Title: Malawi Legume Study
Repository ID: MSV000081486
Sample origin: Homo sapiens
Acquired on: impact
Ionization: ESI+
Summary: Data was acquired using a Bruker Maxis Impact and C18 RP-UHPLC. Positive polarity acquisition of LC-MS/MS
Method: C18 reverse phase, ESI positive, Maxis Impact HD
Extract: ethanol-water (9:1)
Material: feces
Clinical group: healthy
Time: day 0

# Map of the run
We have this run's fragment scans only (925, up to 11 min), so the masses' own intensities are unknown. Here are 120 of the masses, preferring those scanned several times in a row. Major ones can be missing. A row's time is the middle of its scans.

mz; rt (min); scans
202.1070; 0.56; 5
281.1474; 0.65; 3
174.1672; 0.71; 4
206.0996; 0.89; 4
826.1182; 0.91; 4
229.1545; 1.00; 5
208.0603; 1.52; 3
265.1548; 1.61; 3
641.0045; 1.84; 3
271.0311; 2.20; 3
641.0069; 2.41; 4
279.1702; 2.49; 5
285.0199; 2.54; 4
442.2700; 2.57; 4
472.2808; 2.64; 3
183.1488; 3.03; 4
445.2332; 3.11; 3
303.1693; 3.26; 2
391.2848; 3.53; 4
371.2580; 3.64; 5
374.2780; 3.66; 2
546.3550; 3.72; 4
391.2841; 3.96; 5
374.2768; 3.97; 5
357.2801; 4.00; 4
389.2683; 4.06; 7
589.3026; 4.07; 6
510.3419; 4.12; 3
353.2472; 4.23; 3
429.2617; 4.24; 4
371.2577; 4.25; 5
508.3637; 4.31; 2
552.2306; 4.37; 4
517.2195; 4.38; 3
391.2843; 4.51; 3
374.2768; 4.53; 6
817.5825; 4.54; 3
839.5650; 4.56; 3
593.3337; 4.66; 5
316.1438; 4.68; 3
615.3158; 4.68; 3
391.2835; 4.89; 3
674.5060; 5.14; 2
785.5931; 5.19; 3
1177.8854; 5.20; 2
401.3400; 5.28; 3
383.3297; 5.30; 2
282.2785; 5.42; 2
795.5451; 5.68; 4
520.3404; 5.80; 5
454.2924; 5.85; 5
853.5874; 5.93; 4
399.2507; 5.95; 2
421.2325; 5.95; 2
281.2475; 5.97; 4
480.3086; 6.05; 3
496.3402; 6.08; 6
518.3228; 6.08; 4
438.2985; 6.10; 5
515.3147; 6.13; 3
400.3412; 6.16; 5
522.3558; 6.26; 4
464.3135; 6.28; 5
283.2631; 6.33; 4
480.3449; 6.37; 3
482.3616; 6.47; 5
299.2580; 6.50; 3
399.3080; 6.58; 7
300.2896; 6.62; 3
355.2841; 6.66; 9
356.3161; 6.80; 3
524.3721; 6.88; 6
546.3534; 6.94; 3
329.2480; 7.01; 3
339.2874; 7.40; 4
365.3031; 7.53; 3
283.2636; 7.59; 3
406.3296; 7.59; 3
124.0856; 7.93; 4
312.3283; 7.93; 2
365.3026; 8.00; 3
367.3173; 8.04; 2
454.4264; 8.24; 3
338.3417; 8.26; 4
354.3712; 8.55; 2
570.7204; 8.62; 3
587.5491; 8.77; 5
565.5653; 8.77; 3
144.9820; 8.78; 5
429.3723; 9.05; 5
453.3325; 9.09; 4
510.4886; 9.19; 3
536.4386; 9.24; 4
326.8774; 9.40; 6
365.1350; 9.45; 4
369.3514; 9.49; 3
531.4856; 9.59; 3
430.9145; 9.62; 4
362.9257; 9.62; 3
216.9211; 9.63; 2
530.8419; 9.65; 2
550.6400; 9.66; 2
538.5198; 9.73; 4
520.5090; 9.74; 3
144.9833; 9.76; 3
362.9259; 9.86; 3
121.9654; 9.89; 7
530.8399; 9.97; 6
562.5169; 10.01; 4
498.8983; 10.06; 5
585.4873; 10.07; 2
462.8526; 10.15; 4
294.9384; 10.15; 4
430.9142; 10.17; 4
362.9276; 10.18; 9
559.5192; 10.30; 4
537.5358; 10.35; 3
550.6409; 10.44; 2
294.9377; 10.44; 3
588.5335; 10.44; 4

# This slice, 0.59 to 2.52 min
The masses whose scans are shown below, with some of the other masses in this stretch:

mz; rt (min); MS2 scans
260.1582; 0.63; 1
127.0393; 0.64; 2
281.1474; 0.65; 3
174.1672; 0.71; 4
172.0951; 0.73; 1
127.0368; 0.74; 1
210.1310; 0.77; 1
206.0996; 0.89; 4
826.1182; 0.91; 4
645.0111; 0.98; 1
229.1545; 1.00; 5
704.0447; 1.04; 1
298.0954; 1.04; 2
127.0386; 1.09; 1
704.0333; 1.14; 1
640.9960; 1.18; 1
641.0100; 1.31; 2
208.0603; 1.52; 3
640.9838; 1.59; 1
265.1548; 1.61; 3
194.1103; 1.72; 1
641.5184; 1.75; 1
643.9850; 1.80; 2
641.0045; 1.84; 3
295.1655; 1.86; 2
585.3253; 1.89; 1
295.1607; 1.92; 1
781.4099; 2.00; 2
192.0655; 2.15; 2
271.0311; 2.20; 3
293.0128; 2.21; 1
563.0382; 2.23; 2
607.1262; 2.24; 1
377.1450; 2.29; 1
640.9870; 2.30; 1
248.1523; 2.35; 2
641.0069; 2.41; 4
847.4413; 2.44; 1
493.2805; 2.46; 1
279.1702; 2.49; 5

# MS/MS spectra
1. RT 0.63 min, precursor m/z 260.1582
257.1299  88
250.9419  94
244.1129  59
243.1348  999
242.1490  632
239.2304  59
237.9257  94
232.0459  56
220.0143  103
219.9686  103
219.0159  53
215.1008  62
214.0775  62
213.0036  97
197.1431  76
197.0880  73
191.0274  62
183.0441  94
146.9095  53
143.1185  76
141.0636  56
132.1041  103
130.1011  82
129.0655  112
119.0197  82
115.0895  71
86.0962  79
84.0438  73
Precursor loses H2O to 242.1490. By mass alone: 129.0655 C5H9N2O2+, 86.0962 C5H12N+. No confident formula. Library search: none.

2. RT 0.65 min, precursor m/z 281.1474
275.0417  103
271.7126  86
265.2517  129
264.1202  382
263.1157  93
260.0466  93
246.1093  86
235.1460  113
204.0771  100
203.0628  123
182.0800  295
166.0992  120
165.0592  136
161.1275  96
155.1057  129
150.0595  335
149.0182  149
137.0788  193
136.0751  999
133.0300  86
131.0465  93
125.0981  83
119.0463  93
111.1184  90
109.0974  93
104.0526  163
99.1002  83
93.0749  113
The ion is C14H21N2O4+. This scan alone may not settle the call.

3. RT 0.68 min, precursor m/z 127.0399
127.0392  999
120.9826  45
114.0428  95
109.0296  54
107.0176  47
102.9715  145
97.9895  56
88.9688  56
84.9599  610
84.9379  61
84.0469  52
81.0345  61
Ion formula probably C6H7O3+. This scan alone may not settle the call.

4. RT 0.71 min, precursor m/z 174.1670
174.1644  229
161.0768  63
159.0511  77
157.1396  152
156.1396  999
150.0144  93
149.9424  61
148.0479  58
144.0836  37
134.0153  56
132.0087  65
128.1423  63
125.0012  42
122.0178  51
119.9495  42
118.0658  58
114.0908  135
Precursor loses NH3 to 157.1396. No confident formula. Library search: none.

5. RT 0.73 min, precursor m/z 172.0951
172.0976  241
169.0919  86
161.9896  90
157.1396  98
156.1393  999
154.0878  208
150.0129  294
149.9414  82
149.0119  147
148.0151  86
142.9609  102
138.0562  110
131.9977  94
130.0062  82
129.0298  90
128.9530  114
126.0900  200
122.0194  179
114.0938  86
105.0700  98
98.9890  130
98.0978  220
Precursor loses CH2O2 to 126.0900. No confident formula. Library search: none.

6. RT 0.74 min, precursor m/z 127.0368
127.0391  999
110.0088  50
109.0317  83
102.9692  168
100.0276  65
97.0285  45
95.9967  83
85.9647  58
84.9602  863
Ion formula probably C6H7O3+.

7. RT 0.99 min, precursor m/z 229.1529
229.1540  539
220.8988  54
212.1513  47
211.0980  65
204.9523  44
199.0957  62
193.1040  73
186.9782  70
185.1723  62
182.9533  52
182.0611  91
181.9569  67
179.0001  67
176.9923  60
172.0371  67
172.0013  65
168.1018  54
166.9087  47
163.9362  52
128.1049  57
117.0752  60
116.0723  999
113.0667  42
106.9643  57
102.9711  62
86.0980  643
Ion formula probably C11H21N2O3+. This scan alone may not settle the call. Some main peaks are unassigned, so the spectrum may be mixed.

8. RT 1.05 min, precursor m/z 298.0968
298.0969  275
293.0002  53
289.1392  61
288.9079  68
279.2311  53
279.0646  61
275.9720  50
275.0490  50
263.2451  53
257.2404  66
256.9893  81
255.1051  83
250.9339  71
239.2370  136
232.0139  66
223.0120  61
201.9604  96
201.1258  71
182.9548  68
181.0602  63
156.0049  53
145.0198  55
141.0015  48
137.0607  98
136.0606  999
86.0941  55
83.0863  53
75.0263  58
Ion C11H16N5O3S+, likely [M+H]+ of C11H15N5O3S; structure open.
Fragment ions: 298.0969 C11H16N5O3S+ (precursor); 181.0602 C8H9N2O3+; 141.0015 C6H5O2S+; 137.0607 C8H9O2+; 136.0606 C5H6N5+; 83.0863 C6H11+; 75.0263 C3H7S+
Structure candidates for C11H15N5O3S [M+H]+, most likely first: 0.26 5'-methylthioadenosine, CSCC1OC(n2cnc3c(N)ncnc32)C(O)C1O; 0.05 CSC1C(O)C(CO)OC1n1cnc2c(N)ncnc21; 0.69 not listed

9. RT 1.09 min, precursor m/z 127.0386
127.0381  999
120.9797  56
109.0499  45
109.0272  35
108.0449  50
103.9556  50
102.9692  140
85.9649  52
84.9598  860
Ion formula probably C6H7O3+. This scan alone may not settle the call. Some main peaks are unassigned, so the spectrum may be mixed.

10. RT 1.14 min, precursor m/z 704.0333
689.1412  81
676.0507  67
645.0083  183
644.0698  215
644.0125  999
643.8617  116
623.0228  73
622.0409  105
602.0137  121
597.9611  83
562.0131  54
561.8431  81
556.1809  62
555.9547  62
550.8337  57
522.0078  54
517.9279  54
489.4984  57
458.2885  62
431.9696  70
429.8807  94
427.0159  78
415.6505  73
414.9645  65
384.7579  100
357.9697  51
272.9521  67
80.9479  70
Ion C18H21F3N3O21S+; neutral C18H20F3N3O21S, RDBE 9; structure open.
Fragment ions: 644.0698 C17H21F3N3O20+ (loss of COS); 644.0125 C16H17F3N3O19S+ (loss of C2H4O2); 597.9611 C15H11F3NO19S+

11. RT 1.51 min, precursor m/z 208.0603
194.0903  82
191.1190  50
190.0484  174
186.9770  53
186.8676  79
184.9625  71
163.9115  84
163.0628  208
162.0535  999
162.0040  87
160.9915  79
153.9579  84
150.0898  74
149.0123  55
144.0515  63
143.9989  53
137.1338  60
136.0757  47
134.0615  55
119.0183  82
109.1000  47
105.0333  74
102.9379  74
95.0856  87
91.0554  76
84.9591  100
The ion is C10H10NO4+. This scan alone may not settle the call.

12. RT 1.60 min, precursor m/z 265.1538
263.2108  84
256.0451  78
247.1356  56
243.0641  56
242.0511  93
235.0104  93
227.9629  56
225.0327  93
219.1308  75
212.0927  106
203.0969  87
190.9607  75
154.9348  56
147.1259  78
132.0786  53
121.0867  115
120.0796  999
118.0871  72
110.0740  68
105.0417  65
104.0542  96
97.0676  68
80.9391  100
Ion C14H21N2O3+, likely [M+H]+ of C14H20N2O3; structure open. Likely class: Carboxylic acids and derivatives.
Fragment ions: 121.0867 C5H13O3+; 120.0796 C8H10N+; 118.0871 C5H12NO2+
Structure candidates for C14H20N2O3 [M+H]+, most likely first: 0.13 Phenylalanylvaline, CC(C)C(NC(=O)C(N)Cc1ccccc1)C(=O)O; 0.87 not listed

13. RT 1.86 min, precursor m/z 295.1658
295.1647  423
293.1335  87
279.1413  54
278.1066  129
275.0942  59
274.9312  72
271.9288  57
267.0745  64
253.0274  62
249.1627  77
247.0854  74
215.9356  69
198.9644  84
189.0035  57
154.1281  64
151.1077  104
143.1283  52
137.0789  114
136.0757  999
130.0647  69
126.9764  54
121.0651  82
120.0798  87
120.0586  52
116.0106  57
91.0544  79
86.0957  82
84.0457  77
[M+H]+ of C15H22N2O4; a weak lead is H-Tyr-Leu-OH, CC(C)CC(NC(=O)C(N)Cc1ccc(O)cc1)C(=O)O or something close to it.
Fragment ions: 295.1647 C15H23N2O4+ (precursor); 151.1077 C5H15N2O3+; 136.0757 C8H10NO+; 130.0647 C9H8N+; 121.0651 C8H9O+; 120.0798 C8H10N+; 91.0544 C7H7+; 86.0957 C5H12N+; 84.0457 C4H6NO+
Structure candidates for C15H22N2O4 [M+H]+, most likely first: 0.20 H-Tyr-Leu-OH, CC(C)CC(NC(=O)C(N)Cc1ccc(O)cc1)C(=O)O; 0.05 H-Tyr-Ile-OH, CCC(C)C(NC(=O)C(N)Cc1ccc(O)cc1)C(=O)O; 0.04 CCCCC(NC(=O)C(N)Cc1ccc(O)cc1)C(=O)O; 0.71 not listed

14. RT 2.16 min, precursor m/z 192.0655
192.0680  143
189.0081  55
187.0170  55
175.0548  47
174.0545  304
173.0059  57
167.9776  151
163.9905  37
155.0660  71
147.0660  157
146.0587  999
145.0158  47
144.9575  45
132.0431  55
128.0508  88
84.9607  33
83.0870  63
The ion is C10H10NO3+. This scan alone may not settle the call.

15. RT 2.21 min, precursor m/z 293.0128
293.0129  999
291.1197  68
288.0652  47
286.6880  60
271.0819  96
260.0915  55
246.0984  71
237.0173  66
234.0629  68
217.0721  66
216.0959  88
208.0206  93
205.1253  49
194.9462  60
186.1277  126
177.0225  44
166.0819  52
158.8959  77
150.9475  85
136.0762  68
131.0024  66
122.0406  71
Ion formula probably C9H10N4NaO2S2+. This scan alone may not settle the call.

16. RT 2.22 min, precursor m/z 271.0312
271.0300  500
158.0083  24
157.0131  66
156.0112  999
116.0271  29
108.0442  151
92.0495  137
[M+H]+ of sulfamethizole (C9H10N4O2S2); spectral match. Cc1nnc(NS(=O)(=O)c2ccc(N)cc2)s1 No standard was run, so an isomer is possible.
Fragment ions: 271.0300 C9H11N4O2S2+ (precursor); 158.0083 C6H8NS2+; 156.0112 C6H6NO2S+ (*S(=O)(=O)c1ccc(N)cc1); 116.0271 C3H6N3S+; 108.0442 C6H6NO+; 92.0495 C6H6N+ (*c1ccc(N)cc1)

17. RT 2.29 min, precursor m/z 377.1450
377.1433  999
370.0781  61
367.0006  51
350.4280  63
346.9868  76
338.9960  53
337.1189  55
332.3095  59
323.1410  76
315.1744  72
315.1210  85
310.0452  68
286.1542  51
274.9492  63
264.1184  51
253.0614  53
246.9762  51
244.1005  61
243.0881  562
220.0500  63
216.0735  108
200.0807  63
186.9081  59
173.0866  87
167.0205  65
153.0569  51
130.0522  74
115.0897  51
Tentatively Riboflavin, Cc1cc2nc3c(=O)[nH]c(=O)nc-3n(CC(O)C(O)C(O)CO)c2cc1C (C17H20N4O6, [M+H]+).
Fragment ions: 377.1433 C17H21N4O6+ (precursor); 286.1542 C16H20N3O2+ (loss of CHNO4); 253.0614 C14H9N2O3+; 200.0807 C11H10N3O+; 167.0205 C5H3N4O3+
Structure candidates for C17H20N4O6 [M+H]+, most likely first: 0.56 Riboflavin, Cc1cc2nc3c(=O)[nH]c(=O)nc-3n(CC(O)C(O)C(O)CO)c2cc1C; 0.05 Cc1ccc2c(nc3c(=O)[nH]c(=O)nc-3n2CC(O)C(O)C(O)CO)c1C; 0.39 not listed

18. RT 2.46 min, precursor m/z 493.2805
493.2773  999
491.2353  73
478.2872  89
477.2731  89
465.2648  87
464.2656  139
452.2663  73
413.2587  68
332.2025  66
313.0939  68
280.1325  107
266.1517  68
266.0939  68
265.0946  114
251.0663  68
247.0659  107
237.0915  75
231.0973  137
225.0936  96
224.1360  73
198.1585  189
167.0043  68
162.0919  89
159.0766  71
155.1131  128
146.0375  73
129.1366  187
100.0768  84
The ion is C28H37N4O4+. This scan alone may not settle the call.

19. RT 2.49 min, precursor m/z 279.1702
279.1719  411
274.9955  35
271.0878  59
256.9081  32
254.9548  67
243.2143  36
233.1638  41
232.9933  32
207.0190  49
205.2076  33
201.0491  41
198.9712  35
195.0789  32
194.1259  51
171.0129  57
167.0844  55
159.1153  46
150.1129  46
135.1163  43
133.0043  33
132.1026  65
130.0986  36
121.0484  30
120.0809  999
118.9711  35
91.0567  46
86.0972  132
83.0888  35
[M+H]+ of C15H22N2O3; a weak lead is Phenylalanylisoleucine, CCC(C)C(NC(=O)C(N)Cc1ccccc1)C(=O)O or something close to it.
Fragment ions: 279.1719 C15H23N2O3+ (precursor); 233.1638 C14H21N2O+ (loss of CH2O2); 167.0844 C13H11+; 150.1129 C6H16NO3+; 135.1163 C10H15+; 132.1026 C6H14NO2+; 120.0809 C8H10N+; 86.0972 C5H12N+

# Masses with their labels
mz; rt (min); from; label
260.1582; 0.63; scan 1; unassigned
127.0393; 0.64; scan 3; tentatively C6H7O3+
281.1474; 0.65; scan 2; probably C14H21N2O4+
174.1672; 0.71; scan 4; unassigned
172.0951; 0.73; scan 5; unassigned
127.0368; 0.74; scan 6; tentatively C6H7O3+
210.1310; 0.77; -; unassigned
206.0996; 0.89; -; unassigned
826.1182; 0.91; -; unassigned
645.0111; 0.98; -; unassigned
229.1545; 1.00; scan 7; tentatively C11H21N2O3+ (the spectrum may be mixed)
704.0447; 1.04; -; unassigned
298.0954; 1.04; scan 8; probably C11H15N5O3S [M+H]+
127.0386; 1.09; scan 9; tentatively C6H7O3+ (the spectrum may be mixed)
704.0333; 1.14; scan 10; C18H21F3N3O21S+
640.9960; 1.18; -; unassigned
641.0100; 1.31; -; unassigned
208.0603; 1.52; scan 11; probably C10H10NO4+
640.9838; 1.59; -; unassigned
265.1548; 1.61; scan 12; probably C14H20N2O3 [M+H]+
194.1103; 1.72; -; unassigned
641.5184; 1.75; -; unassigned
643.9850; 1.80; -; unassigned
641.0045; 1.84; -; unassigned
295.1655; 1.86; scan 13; tentatively H-Tyr-Leu-OH or an isomer, C15H22N2O4 [M+H]+
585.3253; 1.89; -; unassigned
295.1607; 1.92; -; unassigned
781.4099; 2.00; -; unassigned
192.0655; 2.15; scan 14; probably C10H10NO3+
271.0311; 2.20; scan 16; putatively sulfamethizole, C9H10N4O2S2 [M+H]+, often an added standard
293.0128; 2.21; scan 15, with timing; probably [M+Na]+ of the molecule that gives 271.0311 (putatively sulfamethizole), often an added standard
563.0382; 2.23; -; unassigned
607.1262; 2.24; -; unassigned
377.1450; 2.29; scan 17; tentatively Riboflavin, C17H20N4O6 [M+H]+
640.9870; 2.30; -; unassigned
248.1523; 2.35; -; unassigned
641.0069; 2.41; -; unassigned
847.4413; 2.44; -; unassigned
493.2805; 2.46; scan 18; probably C28H37N4O4+
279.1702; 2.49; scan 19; tentatively Phenylalanylisoleucine or an isomer, C15H22N2O3 [M+H]+

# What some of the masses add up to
- At 2.20 min, 2 masses probably come from one molecule, putatively sulfamethizole (C9H10N4O2S2), often an added standard: 271.0311 [M+H]+ and 293.0128 [M+Na]+.